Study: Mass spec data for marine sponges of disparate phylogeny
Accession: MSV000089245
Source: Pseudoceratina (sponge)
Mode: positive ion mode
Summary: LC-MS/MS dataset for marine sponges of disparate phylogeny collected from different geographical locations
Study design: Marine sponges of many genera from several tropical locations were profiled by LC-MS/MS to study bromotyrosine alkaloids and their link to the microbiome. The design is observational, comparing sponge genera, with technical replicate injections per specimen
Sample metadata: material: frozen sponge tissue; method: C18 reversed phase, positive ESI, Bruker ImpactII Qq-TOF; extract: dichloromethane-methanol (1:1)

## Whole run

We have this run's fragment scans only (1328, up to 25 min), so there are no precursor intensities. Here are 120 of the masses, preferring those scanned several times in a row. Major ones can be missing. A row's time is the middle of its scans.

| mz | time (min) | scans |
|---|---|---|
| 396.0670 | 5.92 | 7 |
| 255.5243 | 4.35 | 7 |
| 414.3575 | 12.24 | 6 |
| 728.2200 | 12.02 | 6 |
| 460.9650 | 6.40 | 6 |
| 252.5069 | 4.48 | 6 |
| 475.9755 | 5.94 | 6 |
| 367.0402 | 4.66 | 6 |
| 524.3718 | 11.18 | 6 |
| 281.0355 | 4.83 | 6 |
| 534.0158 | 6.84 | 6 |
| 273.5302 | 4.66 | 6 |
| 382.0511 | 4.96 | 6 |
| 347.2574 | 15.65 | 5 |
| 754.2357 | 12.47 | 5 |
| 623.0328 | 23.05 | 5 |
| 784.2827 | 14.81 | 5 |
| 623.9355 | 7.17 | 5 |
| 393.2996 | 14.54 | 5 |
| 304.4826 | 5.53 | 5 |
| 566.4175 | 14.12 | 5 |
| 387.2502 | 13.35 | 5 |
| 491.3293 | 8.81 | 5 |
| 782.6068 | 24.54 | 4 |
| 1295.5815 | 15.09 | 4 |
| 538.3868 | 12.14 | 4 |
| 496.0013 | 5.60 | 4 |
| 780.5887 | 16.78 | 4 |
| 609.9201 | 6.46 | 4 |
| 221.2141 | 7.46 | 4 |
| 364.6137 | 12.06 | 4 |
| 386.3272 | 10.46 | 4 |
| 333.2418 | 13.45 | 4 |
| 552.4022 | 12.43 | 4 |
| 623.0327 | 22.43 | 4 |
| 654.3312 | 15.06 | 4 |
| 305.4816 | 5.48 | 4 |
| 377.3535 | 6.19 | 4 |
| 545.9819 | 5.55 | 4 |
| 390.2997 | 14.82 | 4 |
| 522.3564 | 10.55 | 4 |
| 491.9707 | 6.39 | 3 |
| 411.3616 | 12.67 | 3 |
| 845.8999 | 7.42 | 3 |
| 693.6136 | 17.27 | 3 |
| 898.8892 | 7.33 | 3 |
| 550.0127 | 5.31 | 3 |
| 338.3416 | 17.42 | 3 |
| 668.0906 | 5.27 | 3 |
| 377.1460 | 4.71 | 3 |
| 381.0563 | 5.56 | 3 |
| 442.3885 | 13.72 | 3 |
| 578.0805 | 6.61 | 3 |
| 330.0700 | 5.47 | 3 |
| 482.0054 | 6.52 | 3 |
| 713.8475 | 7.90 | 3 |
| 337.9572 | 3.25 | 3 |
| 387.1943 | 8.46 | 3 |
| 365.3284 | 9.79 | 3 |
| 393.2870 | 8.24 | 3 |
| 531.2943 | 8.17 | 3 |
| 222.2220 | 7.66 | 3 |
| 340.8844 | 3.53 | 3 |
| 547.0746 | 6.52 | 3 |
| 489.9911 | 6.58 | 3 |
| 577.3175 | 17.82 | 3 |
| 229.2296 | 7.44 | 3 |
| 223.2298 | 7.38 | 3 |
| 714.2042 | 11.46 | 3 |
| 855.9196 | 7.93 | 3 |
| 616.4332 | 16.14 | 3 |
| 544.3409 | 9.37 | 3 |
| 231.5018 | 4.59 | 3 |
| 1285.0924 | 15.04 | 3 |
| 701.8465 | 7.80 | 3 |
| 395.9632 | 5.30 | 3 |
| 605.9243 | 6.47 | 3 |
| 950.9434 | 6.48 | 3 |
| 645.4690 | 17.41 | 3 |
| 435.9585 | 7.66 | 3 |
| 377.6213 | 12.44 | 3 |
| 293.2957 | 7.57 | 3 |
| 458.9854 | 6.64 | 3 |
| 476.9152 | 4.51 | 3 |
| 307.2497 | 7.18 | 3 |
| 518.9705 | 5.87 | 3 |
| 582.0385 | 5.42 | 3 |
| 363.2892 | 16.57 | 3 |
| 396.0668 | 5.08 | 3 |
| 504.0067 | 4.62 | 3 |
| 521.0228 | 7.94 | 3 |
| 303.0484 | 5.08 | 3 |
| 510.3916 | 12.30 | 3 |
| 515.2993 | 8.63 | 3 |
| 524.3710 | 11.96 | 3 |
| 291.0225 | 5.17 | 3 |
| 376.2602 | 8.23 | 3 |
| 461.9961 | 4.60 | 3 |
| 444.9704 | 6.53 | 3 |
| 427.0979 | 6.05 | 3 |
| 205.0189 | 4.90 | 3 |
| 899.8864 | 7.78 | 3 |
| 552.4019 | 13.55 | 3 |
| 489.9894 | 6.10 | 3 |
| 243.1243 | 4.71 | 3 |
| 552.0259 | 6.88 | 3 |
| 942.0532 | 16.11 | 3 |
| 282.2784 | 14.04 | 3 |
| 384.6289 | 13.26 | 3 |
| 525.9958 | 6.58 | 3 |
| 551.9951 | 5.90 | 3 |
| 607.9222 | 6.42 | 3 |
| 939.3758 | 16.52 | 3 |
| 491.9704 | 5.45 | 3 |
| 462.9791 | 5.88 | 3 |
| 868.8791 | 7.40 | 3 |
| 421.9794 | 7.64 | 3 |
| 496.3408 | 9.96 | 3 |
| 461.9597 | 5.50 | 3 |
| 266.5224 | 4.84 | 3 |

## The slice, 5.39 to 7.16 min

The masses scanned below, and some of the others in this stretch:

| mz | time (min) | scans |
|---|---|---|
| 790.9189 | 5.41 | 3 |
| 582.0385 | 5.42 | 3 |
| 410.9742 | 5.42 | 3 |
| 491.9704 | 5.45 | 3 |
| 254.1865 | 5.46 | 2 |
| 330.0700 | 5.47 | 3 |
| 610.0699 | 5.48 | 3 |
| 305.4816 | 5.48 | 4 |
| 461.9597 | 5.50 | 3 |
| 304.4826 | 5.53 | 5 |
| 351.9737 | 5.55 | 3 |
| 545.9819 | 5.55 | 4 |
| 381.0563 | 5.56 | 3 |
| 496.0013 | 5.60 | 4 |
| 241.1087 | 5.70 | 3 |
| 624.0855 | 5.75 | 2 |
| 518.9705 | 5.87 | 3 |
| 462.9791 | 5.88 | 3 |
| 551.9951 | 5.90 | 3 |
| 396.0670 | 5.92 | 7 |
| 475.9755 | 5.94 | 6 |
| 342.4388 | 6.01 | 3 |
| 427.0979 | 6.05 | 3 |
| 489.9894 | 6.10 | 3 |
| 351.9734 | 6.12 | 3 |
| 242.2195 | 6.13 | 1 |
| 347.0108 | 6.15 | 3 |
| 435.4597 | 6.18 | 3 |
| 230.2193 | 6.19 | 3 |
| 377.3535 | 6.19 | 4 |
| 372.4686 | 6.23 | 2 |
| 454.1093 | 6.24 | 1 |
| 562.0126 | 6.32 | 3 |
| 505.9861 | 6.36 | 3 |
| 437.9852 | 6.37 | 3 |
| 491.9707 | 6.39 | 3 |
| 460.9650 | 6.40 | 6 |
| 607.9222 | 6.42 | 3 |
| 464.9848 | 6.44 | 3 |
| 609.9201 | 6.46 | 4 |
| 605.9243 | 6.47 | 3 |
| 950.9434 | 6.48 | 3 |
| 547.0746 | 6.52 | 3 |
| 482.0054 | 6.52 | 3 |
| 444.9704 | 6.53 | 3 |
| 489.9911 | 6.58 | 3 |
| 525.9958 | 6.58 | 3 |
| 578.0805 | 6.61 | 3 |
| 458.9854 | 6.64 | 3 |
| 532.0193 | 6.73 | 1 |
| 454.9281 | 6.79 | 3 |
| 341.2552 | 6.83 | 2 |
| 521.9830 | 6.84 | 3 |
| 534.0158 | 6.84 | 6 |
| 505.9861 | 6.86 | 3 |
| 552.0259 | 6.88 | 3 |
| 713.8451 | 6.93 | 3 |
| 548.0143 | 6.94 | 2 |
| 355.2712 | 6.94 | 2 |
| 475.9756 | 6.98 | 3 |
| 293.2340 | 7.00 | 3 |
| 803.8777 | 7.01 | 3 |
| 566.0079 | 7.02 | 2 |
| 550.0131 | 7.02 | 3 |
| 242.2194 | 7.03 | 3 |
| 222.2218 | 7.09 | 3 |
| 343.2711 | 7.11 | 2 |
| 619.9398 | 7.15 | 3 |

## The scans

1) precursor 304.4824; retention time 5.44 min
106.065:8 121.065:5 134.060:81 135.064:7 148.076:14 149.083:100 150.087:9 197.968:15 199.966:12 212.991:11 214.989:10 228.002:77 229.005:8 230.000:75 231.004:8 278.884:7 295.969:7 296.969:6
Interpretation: Unassigned.

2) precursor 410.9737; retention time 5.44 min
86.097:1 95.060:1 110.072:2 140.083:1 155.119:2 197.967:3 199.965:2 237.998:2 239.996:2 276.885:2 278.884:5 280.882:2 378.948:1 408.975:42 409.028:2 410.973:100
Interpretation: Likely inorganic or metal-containing ion.

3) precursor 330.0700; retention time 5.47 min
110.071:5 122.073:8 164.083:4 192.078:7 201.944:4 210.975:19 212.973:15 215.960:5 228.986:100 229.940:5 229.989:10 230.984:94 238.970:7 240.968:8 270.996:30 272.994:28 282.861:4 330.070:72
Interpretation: Likely inorganic or metal-containing ion.

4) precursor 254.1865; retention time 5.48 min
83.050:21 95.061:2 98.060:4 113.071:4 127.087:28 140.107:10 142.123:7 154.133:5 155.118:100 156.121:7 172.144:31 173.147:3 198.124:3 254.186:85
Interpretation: Candidate ion formulas, none certain: C13H24N3O2+, score 0.58. The first would be C13H23N3O2 as [M+H]+. If C13H24N3O2+: peaks explained: 172.144 C8H18N3O+, 155.118 C8H15N2O+, 154.133 C8H16N3+, 142.123 C8H16NO+, 140.107 C8H14NO+, 127.087 C6H11N2O+, 98.060 C5H8NO+, 83.050 C5H7O+.

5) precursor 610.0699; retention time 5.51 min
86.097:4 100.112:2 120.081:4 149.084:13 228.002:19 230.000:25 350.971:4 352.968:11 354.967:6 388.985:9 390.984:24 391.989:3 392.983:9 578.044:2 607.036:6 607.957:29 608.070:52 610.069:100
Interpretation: Small ions: 120.081 C8H10N+, 86.097 C5H12N+.

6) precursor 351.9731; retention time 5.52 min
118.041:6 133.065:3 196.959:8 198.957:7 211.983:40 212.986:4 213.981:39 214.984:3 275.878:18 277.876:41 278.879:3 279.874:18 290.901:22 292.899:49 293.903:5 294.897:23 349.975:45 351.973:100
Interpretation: Likely inorganic or metal-containing ion.

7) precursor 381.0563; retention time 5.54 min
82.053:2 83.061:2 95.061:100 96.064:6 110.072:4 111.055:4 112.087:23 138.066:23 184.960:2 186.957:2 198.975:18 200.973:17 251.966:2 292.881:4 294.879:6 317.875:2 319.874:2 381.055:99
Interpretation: [M+H]+ of C15H17BrN4O3, probably COc1ccc(CC(=NO)C(=O)NCCc2c[nH]cn2)cc1Br.
Structure candidates for C15H17BrN4O3 [M+H]+, most likely first: 0.75 COc1ccc(CC(=NO)C(=O)NCCc2c[nH]cn2)cc1Br; 0.25 not listed
Peak formulas, by exact mass: 95.061 = C5H7N2+; 112.087 = C5H10N3+; 138.066 = C6H8N3O+; 198.975 = C8H8BrO+; 381.055 = C15H18BrN4O3+ (precursor)

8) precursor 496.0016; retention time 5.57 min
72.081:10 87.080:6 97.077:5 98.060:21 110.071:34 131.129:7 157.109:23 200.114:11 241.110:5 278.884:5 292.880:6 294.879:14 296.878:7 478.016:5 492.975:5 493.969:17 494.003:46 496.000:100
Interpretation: Small ions: 131.129 C5H15N4+, 97.077 C5H9N2+, 72.081 C4H10N+.

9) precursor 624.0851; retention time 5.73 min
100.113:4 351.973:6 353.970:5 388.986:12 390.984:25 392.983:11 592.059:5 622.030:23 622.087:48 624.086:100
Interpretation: Mass differences fit CH4O to 592.059. Small ions: 100.113 C6H14N+.

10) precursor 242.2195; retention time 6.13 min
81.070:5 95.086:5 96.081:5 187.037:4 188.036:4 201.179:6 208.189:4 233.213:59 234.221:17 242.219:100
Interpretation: No confident match or formula.

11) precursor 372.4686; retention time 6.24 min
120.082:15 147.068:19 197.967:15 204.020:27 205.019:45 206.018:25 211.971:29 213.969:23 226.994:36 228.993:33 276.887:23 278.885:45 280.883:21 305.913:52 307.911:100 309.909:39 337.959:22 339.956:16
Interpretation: Small ions: 120.082 C8H10N+.

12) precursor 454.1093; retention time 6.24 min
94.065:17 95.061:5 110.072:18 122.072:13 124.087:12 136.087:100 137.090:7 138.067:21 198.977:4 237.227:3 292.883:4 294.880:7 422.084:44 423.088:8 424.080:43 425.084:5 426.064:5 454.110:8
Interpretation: Mass differences fit CH4O to 422.084. Small ions: 95.061 C5H7N2+, 94.065 C6H8N+.

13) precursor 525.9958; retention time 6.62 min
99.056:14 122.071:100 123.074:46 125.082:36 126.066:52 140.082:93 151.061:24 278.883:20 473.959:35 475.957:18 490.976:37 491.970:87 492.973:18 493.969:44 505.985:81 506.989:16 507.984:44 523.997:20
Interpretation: Formula C17H10BrF2N7O6 ([M+H]+), rings plus double bonds: 15. No structure assigned.
Peak formulas, by exact mass: 99.056 = C4H7N2O+; 490.976 = C17H9BrFN6O6+ (loss of H2FN); 491.970 = C16H8BrFN7O6+ (loss of CH3F); 493.969 = C16H7BrF2N7O5+ (loss of CH4O); 505.985 = C17H10BrFN7O6+ (loss of HF); 507.984 = C17H9BrF2N7O5+ (loss of H2O)

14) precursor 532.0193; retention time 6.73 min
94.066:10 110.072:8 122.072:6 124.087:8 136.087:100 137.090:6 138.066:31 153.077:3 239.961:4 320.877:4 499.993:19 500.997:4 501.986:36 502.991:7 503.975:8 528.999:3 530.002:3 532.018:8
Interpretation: Mass differences fit CH4O to 499.993. Small ions: 94.066 C6H8N+.

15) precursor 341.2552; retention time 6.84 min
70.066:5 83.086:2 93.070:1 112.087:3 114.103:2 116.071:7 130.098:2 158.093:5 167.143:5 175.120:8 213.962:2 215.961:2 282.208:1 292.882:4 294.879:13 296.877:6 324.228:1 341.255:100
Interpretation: Composition C17H33N4O3+; not identified further.
Peak formulas, by exact mass: 70.066 = C4H8N+; 83.086 = C6H11+; 93.070 = C7H9+; 112.087 = C5H10N3+; 114.103 = C5H12N3+; 116.071 = C5H10NO2+; 130.098 = C5H12N3O+; 158.093 = C6H12N3O2+; 167.143 = C11H19O+; 175.120 = C6H15N4O2+; 282.208 = C16H28NO3+ (loss of CH5N3); 324.228 = C17H30N3O3+ (loss of NH3); 341.255 = C17H33N4O3+ (precursor)

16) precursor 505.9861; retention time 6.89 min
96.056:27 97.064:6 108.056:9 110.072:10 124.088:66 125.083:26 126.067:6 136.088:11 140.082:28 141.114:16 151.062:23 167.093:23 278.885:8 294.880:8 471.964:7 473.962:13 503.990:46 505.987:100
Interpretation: Mass differences fit CH4O to 473.962.

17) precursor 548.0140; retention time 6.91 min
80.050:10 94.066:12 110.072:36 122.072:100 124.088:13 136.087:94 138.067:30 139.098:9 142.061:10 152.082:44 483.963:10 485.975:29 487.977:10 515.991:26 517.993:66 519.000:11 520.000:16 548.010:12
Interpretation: C18H24Br2N5O5+; most likely C18H23Br2N5O5 as [M+H]+. No structure assigned. This scan alone may not settle the call.
Peak formulas, by exact mass: 80.050 = C5H6N+; 94.066 = C6H8N+; 110.072 = C5H8N3+; 122.072 = C6H8N3+; 124.088 = C6H10N3+; 136.087 = C7H10N3+; 138.067 = C6H8N3O+; 139.098 = C6H11N4+; 142.061 = C5H8N3O2+; 152.082 = C7H10N3O+; 483.963 = C16H16Br2N5O3+; 485.975 = C16H18Br2N5O3+ (loss of C2H6O2); 515.991 = C17H20Br2N5O4+ (loss of CH4O); 548.010 = C18H24Br2N5O5+ (precursor)

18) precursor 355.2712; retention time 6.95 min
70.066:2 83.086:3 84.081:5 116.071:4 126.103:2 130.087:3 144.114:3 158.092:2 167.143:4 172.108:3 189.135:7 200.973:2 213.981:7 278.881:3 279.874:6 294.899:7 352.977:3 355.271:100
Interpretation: Tentatively the lipid FA 12:1 amide of arginine (C18H34N4O3, [M+H]+).
Peak formulas, by exact mass: 70.066 = C4H8N+; 83.086 = C6H11+; 84.081 = C5H10N+; 116.071 = C5H10NO2+; 126.103 = C6H12N3+; 130.087 = C6H12NO2+; 158.092 = C6H12N3O2+; 167.143 = C11H19O+; 172.108 = C7H14N3O2+; 189.135 = C7H17N4O2+; 355.271 = C18H35N4O3+ (precursor)

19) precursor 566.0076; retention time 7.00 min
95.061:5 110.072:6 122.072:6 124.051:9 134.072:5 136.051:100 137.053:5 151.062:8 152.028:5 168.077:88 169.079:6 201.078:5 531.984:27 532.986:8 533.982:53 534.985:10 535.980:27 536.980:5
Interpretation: Mass differences fit CH4O to 533.982. Small ions: 95.061 C5H7N2+.

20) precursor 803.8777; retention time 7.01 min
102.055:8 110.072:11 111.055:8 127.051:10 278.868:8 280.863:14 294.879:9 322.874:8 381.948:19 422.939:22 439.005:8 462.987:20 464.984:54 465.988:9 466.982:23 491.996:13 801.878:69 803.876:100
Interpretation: Small ions: 111.055 C5H7N2O+, 102.055 C4H8NO2+.

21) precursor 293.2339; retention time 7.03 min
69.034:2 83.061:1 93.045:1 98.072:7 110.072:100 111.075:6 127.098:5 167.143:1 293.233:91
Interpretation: C16H29N4O+; most likely C16H28N4O as [M+H]+. No structure assigned.
Peak formulas, by exact mass: 98.072 = C4H8N3+; 110.072 = C5H8N3+; 127.098 = C5H11N4+; 293.233 = C16H29N4O+ (precursor)

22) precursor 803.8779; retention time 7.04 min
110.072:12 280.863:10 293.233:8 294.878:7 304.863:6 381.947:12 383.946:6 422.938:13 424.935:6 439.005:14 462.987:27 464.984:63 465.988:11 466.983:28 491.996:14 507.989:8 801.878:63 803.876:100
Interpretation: Unknown.

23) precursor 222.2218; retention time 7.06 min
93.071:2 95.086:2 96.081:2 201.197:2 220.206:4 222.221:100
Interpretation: C15H28N+; most likely C15H27N as [M+H]+. No structure assigned.
Structure candidates for C15H27N [M+H]+, most likely first: 0.07 CC1(C)CC2CCCCC2C2CCCCN21; 0.06 pentadec-3-enenitrile, CCCCCCCCCCCC=CCC#N; 0.03 CCC1CCC2CCCC3CCCC1(C)N32 (in silico); 0.84 not listed
Peak formulas, by exact mass: 93.071 = C7H9+; 95.086 = C7H11+; 96.081 = C6H10N+; 222.221 = C15H28N+ (precursor)

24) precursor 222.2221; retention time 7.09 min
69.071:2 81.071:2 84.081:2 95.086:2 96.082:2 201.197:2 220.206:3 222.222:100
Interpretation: C15H28N+; most likely C15H27N as [M+H]+. No structure assigned.
Structure candidates for C15H27N [M+H]+, most likely first: 0.14 C=CCCCCCCCCCCCCC#N (in silico); 0.86 not listed
Peak formulas, by exact mass: 69.071 = C5H9+; 81.071 = C6H9+; 84.081 = C5H10N+; 95.086 = C7H11+; 96.082 = C6H10N+; 222.222 = C15H28N+ (precursor)

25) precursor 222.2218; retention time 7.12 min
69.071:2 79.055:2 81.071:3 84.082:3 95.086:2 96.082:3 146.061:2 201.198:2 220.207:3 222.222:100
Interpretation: C15H28N+; most likely C15H27N as [M+H]+. No structure assigned.
Structure candidates for C15H27N [M+H]+, most likely first: 0.14 C=CCCCCCCCCCCCCC#N (in silico); 0.86 not listed
Peak formulas, by exact mass: 69.071 = C5H9+; 79.055 = C6H7+; 81.071 = C6H9+; 84.082 = C5H10N+; 95.086 = C7H11+; 96.082 = C6H10N+; 222.222 = C15H28N+ (precursor)

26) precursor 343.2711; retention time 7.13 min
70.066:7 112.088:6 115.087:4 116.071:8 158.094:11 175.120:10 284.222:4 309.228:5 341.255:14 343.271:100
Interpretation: C17H35N4O3+; most likely C17H34N4O3 as [M+H]+. No structure assigned.
Peak formulas, by exact mass: 70.066 = C4H8N+; 112.088 = C5H10N3+; 115.087 = C5H11N2O+; 116.071 = C5H10NO2+; 158.094 = C6H12N3O2+; 175.120 = C6H15N4O2+; 284.222 = C16H30NO3+ (loss of CH5N3); 309.228 = C16H29N4O2+; 343.271 = C17H35N4O3+ (precursor)

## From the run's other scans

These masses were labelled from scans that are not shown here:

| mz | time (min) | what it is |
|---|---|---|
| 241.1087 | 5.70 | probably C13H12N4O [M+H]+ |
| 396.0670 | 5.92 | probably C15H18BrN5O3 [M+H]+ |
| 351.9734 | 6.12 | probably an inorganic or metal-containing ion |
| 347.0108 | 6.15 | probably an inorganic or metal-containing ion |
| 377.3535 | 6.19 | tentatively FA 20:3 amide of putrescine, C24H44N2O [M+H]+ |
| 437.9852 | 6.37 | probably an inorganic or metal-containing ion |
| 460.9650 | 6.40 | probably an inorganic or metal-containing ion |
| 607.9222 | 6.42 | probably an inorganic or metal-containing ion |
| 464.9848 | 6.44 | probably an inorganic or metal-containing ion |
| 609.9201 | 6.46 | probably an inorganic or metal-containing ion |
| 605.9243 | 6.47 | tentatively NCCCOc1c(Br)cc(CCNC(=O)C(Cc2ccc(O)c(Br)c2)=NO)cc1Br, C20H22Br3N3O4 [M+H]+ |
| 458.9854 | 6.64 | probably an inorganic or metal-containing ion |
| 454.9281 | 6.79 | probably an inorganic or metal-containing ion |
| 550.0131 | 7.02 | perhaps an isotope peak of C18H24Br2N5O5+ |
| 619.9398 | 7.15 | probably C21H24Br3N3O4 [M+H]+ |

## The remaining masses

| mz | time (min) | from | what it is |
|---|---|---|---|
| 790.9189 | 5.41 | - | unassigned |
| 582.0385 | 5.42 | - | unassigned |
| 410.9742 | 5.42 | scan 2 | probably an inorganic or metal-containing ion |
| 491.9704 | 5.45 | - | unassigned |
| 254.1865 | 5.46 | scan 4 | unassigned |
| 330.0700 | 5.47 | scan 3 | probably an inorganic or metal-containing ion |
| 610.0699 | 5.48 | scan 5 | unassigned |
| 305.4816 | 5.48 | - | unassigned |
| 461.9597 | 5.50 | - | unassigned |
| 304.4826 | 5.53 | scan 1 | unassigned |
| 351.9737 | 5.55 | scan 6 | probably an inorganic or metal-containing ion |
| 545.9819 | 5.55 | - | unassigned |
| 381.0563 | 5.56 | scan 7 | likely COc1ccc(CC(=NO)C(=O)NCCc2c[nH]cn2)cc1Br, C15H17BrN4O3 [M+H]+ |
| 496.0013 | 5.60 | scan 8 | unassigned |
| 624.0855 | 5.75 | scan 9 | unassigned |
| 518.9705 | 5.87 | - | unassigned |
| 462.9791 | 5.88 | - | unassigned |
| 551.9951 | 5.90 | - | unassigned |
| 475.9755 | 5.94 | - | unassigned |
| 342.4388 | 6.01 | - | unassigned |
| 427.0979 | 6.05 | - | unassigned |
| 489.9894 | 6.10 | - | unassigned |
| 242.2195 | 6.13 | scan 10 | unassigned |
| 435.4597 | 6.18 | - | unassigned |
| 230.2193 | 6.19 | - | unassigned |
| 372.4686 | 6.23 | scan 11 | unassigned |
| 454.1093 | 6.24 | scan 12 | unassigned |
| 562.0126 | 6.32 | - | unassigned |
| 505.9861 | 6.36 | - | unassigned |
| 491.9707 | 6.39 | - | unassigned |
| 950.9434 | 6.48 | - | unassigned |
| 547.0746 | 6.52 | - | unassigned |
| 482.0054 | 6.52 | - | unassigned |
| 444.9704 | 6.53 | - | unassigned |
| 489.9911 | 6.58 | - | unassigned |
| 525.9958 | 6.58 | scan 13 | probably C17H10BrF2N7O6 [M+H]+ |
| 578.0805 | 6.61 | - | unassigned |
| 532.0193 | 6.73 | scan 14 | unassigned |
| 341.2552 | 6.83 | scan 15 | C17H33N4O3+ |
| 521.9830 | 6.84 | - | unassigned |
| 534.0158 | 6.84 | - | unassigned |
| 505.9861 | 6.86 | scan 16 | unassigned |
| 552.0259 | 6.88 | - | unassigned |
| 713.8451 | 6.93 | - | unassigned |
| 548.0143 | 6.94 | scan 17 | probably C18H23Br2N5O5 [M+H]+ |
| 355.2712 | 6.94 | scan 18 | tentatively FA 12:1 amide of arginine, C18H34N4O3 [M+H]+ |
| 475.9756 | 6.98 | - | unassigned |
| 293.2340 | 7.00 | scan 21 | probably C16H28N4O [M+H]+ |
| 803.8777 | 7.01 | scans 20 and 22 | unassigned |
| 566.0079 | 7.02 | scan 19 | unassigned |
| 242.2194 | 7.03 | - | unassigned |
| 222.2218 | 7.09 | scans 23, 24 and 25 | probably C15H27N [M+H]+ |
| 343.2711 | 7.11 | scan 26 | probably C17H34N4O3 [M+H]+ |